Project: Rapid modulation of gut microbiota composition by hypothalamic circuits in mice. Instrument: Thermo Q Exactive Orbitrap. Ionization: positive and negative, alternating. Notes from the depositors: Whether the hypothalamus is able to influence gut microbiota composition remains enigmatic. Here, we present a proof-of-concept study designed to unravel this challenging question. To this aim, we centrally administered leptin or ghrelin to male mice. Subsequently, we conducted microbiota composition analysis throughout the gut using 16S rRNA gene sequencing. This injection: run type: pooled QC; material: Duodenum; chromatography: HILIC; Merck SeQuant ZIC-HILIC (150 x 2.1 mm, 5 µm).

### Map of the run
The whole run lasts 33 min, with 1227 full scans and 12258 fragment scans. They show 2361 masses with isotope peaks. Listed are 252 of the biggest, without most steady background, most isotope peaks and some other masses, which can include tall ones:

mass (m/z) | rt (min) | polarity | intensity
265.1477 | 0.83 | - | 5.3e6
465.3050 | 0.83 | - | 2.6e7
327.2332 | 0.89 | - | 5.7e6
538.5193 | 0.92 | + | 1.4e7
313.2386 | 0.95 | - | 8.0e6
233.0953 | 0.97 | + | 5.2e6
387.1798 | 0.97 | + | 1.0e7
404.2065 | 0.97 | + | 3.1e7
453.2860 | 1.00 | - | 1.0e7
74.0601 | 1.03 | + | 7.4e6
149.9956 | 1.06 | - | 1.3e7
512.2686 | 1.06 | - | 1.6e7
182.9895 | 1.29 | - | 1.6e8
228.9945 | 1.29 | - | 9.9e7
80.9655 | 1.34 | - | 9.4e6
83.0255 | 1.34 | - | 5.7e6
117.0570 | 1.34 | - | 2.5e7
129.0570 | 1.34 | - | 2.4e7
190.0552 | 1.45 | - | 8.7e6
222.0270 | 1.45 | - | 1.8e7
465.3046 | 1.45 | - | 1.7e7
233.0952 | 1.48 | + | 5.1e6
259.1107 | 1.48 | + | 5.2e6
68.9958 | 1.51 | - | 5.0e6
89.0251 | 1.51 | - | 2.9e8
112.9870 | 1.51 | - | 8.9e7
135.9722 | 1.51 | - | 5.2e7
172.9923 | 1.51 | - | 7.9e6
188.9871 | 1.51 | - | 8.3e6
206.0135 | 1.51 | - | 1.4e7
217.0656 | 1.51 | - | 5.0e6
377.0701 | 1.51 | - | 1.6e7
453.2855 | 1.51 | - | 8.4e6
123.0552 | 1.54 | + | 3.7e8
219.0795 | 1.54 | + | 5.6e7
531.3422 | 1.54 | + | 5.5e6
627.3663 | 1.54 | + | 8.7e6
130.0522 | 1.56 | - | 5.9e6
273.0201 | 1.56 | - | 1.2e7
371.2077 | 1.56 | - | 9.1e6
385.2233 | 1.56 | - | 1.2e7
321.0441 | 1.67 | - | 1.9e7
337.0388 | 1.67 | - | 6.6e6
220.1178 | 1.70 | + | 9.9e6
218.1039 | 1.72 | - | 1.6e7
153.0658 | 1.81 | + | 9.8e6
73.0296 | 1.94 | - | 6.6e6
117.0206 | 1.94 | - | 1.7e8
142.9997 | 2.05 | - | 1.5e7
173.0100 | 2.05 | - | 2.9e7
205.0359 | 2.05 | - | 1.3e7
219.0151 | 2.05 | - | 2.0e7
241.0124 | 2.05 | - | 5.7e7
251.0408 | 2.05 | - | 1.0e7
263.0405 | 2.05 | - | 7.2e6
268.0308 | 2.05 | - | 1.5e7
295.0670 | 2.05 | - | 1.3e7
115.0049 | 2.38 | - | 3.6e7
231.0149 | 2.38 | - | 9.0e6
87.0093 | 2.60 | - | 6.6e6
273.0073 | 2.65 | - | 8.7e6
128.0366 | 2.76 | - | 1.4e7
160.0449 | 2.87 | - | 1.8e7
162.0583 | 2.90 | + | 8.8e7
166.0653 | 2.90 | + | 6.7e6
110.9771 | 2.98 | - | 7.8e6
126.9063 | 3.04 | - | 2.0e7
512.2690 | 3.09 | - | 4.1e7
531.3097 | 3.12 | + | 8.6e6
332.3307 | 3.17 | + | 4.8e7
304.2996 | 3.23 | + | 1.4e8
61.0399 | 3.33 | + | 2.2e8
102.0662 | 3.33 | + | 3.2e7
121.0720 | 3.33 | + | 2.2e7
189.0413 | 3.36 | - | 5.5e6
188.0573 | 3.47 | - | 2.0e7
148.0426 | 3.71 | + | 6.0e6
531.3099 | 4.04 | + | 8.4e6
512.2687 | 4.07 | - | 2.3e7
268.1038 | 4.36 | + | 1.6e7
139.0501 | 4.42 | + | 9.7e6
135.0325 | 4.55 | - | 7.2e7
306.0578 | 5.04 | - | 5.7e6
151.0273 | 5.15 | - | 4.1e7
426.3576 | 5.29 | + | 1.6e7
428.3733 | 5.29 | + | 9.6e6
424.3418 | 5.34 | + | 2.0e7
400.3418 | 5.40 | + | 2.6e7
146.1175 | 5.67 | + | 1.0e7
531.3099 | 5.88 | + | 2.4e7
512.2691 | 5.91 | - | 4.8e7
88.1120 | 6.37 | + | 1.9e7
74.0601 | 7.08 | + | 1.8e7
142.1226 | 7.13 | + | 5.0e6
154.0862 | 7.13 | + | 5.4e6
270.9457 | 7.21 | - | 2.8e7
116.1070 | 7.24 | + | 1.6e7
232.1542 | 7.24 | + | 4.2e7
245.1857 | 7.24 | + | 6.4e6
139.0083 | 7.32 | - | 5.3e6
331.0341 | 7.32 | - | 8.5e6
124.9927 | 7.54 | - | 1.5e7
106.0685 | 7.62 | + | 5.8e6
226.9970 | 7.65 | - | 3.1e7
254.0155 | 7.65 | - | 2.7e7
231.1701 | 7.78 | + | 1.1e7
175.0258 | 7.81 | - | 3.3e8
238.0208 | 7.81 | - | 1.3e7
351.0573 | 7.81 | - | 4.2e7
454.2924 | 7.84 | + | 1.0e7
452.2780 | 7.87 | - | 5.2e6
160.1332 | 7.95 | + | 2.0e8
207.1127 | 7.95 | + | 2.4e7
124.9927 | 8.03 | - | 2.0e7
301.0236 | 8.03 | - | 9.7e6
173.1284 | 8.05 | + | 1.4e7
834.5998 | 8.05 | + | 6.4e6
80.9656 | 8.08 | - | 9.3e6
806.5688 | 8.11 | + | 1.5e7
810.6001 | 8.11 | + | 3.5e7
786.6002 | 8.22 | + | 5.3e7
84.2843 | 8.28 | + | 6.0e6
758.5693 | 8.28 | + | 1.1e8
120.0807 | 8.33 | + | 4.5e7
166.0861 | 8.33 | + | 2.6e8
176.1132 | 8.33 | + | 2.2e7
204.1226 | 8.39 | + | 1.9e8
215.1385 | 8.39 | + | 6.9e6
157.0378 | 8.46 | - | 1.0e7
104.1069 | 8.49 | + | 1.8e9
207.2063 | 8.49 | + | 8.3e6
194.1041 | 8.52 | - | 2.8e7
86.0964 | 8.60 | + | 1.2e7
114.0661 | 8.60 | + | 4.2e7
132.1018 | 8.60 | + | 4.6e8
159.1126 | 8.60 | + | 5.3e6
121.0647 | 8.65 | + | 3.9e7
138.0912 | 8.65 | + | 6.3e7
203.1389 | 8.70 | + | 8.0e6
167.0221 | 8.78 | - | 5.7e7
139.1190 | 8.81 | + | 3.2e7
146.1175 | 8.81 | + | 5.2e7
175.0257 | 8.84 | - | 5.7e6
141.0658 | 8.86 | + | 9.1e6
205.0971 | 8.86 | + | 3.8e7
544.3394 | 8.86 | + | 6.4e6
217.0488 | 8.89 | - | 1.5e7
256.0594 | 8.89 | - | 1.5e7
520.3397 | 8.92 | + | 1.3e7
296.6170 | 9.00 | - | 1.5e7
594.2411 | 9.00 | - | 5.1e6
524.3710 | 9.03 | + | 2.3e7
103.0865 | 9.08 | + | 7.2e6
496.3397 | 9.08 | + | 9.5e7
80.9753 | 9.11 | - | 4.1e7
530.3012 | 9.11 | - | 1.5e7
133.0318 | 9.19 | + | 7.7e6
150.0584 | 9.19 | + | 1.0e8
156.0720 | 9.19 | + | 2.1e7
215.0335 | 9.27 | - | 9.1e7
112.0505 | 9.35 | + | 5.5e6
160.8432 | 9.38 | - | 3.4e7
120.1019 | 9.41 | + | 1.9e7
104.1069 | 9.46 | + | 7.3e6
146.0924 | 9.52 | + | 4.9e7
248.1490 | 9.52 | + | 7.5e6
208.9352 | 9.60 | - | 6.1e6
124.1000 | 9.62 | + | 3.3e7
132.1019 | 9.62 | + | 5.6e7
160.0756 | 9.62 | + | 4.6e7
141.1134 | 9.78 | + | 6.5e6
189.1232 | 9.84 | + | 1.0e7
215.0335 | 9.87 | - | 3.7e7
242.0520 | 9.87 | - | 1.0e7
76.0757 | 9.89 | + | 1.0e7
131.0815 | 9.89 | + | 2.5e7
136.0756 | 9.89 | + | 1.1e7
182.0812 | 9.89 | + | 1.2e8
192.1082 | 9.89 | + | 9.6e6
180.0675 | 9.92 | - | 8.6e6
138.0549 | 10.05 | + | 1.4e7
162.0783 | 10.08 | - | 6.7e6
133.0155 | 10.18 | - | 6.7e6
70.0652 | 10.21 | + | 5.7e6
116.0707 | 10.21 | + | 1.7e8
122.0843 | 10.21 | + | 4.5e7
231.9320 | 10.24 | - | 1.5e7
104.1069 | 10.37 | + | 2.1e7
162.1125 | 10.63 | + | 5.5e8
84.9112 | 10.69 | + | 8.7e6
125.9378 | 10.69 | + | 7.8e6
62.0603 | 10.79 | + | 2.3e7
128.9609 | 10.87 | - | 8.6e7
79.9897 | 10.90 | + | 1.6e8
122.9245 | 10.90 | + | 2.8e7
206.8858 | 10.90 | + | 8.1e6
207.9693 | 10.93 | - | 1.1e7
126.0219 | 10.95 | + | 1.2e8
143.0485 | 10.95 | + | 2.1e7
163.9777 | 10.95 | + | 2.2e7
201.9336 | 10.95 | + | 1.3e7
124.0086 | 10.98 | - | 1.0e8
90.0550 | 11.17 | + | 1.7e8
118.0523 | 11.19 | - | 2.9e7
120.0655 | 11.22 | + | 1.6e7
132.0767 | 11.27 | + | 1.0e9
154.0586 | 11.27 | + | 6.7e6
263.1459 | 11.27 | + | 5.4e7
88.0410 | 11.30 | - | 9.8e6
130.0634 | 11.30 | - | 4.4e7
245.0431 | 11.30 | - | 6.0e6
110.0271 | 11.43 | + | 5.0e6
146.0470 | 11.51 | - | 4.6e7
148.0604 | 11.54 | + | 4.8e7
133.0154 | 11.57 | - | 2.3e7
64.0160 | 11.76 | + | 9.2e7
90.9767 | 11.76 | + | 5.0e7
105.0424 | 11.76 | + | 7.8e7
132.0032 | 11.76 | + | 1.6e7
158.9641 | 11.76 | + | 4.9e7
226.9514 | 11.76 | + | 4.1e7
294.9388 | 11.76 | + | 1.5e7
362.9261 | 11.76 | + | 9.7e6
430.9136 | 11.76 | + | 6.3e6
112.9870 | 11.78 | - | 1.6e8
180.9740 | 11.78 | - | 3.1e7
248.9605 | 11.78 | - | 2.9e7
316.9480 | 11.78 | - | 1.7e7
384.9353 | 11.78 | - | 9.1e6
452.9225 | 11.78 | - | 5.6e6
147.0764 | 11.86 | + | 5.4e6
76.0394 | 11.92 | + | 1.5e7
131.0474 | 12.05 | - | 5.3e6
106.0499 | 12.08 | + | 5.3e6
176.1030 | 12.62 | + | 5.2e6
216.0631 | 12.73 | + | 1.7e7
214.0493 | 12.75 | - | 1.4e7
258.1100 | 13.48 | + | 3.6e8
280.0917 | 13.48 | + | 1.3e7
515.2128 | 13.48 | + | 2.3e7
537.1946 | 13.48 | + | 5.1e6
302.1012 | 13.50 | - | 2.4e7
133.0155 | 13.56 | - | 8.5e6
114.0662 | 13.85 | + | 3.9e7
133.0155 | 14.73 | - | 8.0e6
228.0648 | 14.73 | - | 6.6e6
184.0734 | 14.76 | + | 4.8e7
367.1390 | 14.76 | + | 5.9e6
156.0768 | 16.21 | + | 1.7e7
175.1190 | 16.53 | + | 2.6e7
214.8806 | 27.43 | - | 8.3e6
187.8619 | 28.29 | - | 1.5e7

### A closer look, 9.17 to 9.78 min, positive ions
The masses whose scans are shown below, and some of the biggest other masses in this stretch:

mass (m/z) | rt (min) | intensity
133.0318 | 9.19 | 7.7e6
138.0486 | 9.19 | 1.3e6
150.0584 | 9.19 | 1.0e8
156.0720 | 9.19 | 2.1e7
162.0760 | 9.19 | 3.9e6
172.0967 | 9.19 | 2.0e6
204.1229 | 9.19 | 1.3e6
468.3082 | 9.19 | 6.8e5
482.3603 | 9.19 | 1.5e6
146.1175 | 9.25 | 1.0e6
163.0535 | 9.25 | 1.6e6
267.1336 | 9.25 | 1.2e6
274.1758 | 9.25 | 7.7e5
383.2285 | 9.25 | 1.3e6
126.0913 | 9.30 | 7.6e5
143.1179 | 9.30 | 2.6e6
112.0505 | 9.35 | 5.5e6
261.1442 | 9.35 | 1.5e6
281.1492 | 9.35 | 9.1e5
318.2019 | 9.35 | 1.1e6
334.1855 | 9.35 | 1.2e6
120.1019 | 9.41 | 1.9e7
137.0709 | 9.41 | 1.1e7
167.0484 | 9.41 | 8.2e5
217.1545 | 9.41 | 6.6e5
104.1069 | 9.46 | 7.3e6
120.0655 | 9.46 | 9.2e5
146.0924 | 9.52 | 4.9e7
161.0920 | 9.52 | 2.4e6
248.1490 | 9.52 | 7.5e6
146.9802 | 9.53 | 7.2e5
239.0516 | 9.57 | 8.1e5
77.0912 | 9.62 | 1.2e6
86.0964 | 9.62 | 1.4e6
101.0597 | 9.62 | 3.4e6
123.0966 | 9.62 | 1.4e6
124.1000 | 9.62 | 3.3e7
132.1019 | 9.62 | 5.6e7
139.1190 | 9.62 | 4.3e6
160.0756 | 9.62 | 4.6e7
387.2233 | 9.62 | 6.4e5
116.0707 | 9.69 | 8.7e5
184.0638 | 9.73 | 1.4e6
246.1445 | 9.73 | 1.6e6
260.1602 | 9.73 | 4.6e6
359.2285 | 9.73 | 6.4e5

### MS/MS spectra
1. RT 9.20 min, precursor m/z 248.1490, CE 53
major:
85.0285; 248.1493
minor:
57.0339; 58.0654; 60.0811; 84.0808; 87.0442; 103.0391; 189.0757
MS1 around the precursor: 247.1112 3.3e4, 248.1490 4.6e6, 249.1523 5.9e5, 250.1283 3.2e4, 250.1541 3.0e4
Lipid CAR 4:0;O (C11H21NO5, [M+H]+), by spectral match.

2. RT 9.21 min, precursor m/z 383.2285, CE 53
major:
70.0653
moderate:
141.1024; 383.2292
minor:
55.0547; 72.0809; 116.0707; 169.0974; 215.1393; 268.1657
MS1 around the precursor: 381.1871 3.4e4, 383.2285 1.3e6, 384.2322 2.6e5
Assigned product ions: 268.1657 C13H22N3O3+, 169.0974 C8H13N2O2+, 141.1024 C7H13N2O+, 70.0653 C4H8N+. Ion C18H31N4O5+, likely [M+H]+ of C18H30N4O5; structure open. (p = 0.99).
Ranked candidates for C18H30N4O5 [M+H]+:
  CC(N)C(=O)N1CCCC1C(=O)NC(C(=O)N1CCCC1C(=O)O)C(C)C (in silico) 0.20
  other 0.80

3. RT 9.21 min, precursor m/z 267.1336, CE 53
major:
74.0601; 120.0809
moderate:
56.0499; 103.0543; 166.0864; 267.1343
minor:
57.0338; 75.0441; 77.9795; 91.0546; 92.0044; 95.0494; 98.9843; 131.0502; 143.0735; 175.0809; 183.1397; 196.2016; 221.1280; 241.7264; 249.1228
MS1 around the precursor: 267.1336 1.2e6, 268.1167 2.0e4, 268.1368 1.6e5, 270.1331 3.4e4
Tentative: H-Thr-Phe-OH (C13H18N2O4, [M+H]+), CC(O)C(N)C(=O)NC(Cc1ccccc1)C(=O)O, or a close isomer.

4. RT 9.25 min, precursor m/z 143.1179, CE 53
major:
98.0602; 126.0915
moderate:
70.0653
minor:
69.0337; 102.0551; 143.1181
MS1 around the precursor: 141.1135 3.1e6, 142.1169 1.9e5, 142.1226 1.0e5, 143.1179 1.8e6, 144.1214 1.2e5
Ion formula C7H15N2O+; adduct and structure open. (p = 1.00) Likely class: Pyrrolidines.

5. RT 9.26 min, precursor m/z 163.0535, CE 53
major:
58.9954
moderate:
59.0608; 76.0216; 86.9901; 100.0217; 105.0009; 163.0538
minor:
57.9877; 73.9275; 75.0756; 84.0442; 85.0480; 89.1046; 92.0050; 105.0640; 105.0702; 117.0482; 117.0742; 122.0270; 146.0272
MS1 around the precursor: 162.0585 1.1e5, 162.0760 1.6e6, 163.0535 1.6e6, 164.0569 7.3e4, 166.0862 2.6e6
Ion C5H11N2O2S+, likely [M+H]+ of C5H10N2O2S; structure open. (p = 0.97).
Ranked candidates for C5H10N2O2S [M+H]+:
  CC(N)=NC(CS)C(=O)O (in silico) 0.20
  other 0.80

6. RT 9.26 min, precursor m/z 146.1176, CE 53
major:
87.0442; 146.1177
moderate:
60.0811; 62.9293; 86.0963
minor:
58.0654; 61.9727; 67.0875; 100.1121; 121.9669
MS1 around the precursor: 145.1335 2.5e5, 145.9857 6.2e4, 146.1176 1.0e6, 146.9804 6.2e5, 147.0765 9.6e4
Ion formula C7H16NO2+; adduct and structure open. (p = 1.00)

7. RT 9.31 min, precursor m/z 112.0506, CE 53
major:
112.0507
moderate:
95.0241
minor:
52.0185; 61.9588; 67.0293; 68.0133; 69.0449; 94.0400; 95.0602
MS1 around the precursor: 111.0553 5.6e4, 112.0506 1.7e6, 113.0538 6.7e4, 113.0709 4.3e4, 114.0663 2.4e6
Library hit: Cytosine; C4H5N3O; [M+H]+; Nc1ccnc(=O)[nH]1.

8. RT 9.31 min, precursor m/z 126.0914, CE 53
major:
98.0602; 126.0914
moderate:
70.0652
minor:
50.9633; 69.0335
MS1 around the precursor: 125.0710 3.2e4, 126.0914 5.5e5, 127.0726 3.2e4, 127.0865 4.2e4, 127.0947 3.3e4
Elutes with scan 4, which has this ion among its fragments, so it may be a piece broken off in the ion source. From this scan alone: Ion formula C7H12NO+; adduct and structure open. (p = 1.00).
Ranked candidates:
  1-(3-hydroxypropyl)pyrrolidin-2-one, O=C1CCCN1CCCO as [M+H-H2O]+ 0.34
  1-prop-2-enylpyrrolidin-2-one, C=CCN1CCCC1=O as [M+H]+ 0.03
  other 0.63

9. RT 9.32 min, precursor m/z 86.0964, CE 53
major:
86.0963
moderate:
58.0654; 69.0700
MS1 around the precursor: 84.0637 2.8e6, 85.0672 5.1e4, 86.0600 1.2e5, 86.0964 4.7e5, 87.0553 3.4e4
Neutral losses: NH3 to 69.0700, C2H4 to 58.0654. Fragment formulas: 69.0700 C5H9+, 58.0654 C3H8N+. Ion C5H12N+, likely [M+H]+ of C5H11N; structure open. (p = 0.87)

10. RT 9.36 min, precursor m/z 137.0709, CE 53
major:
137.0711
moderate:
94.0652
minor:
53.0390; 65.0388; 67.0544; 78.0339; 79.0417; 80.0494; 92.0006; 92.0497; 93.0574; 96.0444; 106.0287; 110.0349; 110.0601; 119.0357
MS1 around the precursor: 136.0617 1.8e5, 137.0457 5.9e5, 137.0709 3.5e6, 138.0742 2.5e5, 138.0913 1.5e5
Level 2: 1-Methylnicotinamide | C7H9N2O | [M]+ | C[n+]1cccc(C(N)=O)c1

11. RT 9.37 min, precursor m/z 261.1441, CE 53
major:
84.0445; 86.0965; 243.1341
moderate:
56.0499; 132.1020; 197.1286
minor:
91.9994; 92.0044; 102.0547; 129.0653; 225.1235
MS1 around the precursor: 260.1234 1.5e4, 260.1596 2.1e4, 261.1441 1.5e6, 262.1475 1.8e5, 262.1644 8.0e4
Fragment formulas: 243.1341 C11H19N2O4+, 197.1286 C10H17N2O2+, 132.1020 C6H14NO2+, 86.0965 C5H12N+, 84.0445 C4H6NO+, 56.0499 C3H6N+. Ion C11H21N2O5+, likely [M+H]+ of C11H20N2O5; structure open. (p = 0.98). Likely class: Carboxylic acids and derivatives.
Ranked candidates for C11H20N2O5 [M+H]+:
  glutamylisoleucine, CCC(C)C(NC(=O)C(N)CCC(=O)O)C(=O)O 0.43
  Glu-Leu, CC(C)CC(NC(=O)C(N)CCC(=O)O)C(=O)O 0.03
  gamma-Glu-Ile, CCC(C)C(NC(=O)CCC(N)C(=O)O)C(=O)O 0.03
  other 0.51

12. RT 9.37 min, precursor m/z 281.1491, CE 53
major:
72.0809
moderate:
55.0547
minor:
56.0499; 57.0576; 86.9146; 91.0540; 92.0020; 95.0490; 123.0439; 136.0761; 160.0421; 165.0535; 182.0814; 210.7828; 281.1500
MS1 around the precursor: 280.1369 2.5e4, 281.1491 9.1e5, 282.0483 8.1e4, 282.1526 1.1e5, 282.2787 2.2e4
Putatively Val-Tyr (C14H20N2O4, [M+H]+): CC(C)C(N)C(=O)NC(Cc1ccc(O)cc1)C(=O)O

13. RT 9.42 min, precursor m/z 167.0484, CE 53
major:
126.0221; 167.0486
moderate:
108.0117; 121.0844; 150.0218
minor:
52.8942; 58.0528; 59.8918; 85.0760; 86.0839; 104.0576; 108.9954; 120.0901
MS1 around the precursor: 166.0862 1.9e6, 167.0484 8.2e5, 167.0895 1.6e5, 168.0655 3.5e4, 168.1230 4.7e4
Ion formula C4H11N2O3S+; adduct and structure open. (p = 0.99)

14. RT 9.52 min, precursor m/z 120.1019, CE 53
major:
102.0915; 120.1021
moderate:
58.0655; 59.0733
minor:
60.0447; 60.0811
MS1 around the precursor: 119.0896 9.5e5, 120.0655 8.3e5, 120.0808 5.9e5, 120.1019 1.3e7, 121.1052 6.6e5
Ion formula C5H14NO2+; adduct and structure open. (p = 1.00). Likely class: Organonitrogen compounds.
Ranked candidates for C5H13NO2 [M+H]+:
  1-hydroxy-2-(trimethylazaniumyl)ethanolate, C[N+](C)(C)CC([O-])O 0.47
  other 0.53

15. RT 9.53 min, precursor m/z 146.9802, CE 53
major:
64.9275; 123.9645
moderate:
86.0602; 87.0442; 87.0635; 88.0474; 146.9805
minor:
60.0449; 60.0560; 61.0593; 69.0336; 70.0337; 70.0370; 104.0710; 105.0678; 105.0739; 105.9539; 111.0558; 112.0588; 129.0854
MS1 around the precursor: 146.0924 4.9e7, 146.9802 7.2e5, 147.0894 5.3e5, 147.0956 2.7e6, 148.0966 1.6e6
Reads as inorganic or metal-containing ion. (p = 0.80) The spectrum may be mixed.

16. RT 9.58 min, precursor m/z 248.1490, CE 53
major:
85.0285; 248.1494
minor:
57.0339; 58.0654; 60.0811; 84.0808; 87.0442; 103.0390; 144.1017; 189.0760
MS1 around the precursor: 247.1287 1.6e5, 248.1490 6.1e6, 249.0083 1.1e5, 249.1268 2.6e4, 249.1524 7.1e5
C11H21NO5, seen as [M+H]+: CAR 4:0;O.

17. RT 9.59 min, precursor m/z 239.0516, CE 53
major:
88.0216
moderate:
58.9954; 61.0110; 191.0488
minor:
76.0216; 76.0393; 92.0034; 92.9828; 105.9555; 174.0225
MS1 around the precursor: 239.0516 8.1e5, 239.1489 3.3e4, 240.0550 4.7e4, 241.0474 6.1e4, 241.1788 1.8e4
Ion C7H15N2O3S2+, likely [M+H]+ of C7H14N2O3S2; structure open. (p = 0.96). Likely class: Carboxylic acids and derivatives.
Ranked candidates for C7H14N2O3S2 [M+H]+:
  CSCSCC(N)C(=O)NCC(=O)O (in silico) 0.20
  other 0.80

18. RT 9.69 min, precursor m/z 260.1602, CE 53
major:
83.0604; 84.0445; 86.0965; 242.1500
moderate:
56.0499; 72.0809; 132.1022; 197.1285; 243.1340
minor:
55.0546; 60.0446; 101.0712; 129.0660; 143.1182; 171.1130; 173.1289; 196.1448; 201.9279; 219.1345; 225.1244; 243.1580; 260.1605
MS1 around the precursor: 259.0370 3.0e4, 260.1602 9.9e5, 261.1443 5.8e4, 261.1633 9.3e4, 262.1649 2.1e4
Assigned ions: 242.1500 C11H20N3O3+, 86.0965 C5H12N+, 84.0445 C4H6NO+, 83.0604 C4H7N2+. Ion C11H22N3O4+, likely [M+H]+ of C11H21N3O4; structure open. (p = 0.96). Likely class: Carboxylic acids and derivatives.
Ranked candidates for C11H21N3O4 [M+H]+:
  Gln-Ile, CCC(C)C(NC(=O)C(N)CCC(N)=O)C(=O)O 0.13
  Gln-Leu, CC(C)CC(NC(=O)C(N)CCC(N)=O)C(=O)O 0.04
  other 0.83

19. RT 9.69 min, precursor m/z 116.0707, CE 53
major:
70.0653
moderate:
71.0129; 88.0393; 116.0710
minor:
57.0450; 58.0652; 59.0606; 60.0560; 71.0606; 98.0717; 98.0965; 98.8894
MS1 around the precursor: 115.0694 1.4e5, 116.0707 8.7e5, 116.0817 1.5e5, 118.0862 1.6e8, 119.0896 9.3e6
Neutral losses: C2H4 to 88.0393, C2H7N to 71.0129, CH2O2 to 70.0653. Ion C5H10NO2+, likely [M+H]+ of C5H9NO2; structure open. (p = 0.87). Likely class: Carboxylic acids and derivatives.
Ranked candidates for C5H9NO2 [M+H]+:
  Proline, O=C(O)C1CCCN1 0.40
  other 0.60

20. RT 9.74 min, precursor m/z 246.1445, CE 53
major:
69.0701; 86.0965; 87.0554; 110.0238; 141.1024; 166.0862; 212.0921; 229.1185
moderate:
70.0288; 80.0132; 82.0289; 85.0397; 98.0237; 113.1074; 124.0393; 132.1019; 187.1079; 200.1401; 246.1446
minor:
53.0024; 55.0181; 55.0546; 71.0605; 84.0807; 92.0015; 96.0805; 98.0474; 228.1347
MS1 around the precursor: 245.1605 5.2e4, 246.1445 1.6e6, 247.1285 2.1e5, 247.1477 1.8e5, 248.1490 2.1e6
Fragment formulas: 229.1185 C10H17N2O4+, 141.1024 C7H13N2O+, 87.0554 C3H7N2O+. Ion C10H20N3O4+, likely [M+H]+ of C10H19N3O4; structure open. (p = 0.99). Likely class: Carboxylic acids and derivatives.
Ranked candidates for C10H19N3O4 [M+H]+:
  Asparaginyl-Isoleucine, CCC(C)C(NC(=O)C(N)CC(N)=O)C(=O)O 0.18
  Asn-Leu, CC(C)CC(NC(=O)C(N)CC(N)=O)C(=O)O 0.04
  other 0.78

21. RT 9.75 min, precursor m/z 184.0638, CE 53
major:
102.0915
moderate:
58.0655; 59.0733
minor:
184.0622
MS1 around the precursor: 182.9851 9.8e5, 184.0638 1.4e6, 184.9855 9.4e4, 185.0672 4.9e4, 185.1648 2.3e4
Assigned product ions: 102.0915 C5H12NO+, 58.0655 C3H8N+. Ion formula C5H14NO4S+; adduct and structure open. (p = 0.99). Likely class: Organic sulfonic acids and derivatives.
Ranked candidates for C5H14NO4S [M+H]+:
  (2-hydroxy-2-sulfoethyl)-trimethylazanium, C[N+](C)(C)CC(O)S(=O)(=O)O 0.46
  other 0.54

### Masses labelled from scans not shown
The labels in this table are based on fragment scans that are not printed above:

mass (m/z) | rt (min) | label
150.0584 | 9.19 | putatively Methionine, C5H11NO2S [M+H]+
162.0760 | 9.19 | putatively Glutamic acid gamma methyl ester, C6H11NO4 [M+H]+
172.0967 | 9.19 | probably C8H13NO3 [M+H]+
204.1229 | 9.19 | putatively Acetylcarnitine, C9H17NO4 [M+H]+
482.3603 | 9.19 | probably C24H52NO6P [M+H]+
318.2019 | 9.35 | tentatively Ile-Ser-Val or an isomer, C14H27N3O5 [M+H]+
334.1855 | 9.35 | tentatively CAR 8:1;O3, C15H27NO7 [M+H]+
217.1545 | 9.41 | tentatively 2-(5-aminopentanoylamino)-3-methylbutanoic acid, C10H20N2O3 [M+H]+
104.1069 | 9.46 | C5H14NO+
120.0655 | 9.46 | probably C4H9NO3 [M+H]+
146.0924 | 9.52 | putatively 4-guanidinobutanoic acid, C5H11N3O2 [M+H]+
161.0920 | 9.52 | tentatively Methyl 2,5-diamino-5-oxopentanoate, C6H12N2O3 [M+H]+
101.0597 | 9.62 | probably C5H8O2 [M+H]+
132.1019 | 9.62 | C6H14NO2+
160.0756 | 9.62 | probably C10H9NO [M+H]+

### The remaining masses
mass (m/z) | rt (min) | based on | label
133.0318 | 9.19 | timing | probably [M+H-NH3]+ of the molecule that gives 150.0584 (putatively Methionine)
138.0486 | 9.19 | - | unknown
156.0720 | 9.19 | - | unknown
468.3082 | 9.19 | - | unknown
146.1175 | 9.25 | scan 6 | C7H16NO2+
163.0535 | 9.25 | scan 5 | probably C5H10N2O2S [M+H]+
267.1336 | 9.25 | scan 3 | tentatively H-Thr-Phe-OH or an isomer, C13H18N2O4 [M+H]+
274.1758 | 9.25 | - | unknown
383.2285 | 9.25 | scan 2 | probably C18H30N4O5 [M+H]+
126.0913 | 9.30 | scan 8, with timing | C7H12NO+, probably an in-source fragment of the molecule that gives 143.1179 (C7H15N2O+)
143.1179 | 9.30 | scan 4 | C7H15N2O+
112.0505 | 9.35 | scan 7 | putatively Cytosine, C4H5N3O [M+H]+
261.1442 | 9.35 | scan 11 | probably C11H20N2O5 [M+H]+
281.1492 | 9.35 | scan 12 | putatively Val-Tyr, C14H20N2O4 [M+H]+
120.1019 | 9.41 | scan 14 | C5H14NO2+
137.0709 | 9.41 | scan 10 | putatively 1-Methylnicotinamide, C7H9N2O [M]+
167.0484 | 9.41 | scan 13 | C4H11N2O3S+
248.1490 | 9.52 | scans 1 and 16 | putatively CAR 4:0;O, C11H21NO5 [M+H]+
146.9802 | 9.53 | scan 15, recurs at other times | probably an inorganic or metal-containing ion (perhaps background, or a peak's tail)
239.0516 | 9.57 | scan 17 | probably C7H14N2O3S2 [M+H]+
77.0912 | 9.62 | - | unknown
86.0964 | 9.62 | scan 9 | probably C5H11N [M+H]+
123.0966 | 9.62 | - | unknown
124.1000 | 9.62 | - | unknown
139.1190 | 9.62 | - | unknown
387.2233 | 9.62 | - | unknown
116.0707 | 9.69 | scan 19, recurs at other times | probably C5H9NO2 [M+H]+ (perhaps background, or a peak's tail)
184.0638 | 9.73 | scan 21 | C5H14NO4S+
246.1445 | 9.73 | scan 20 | probably C10H19N3O4 [M+H]+
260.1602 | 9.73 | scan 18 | probably C11H21N3O4 [M+H]+
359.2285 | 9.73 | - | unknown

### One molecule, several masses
- At 9.19 min, 2 masses probably come from one molecule, putatively Methionine (C5H11NO2S): 150.0584 [M+H]+ and 133.0318 [M+H-NH3]+.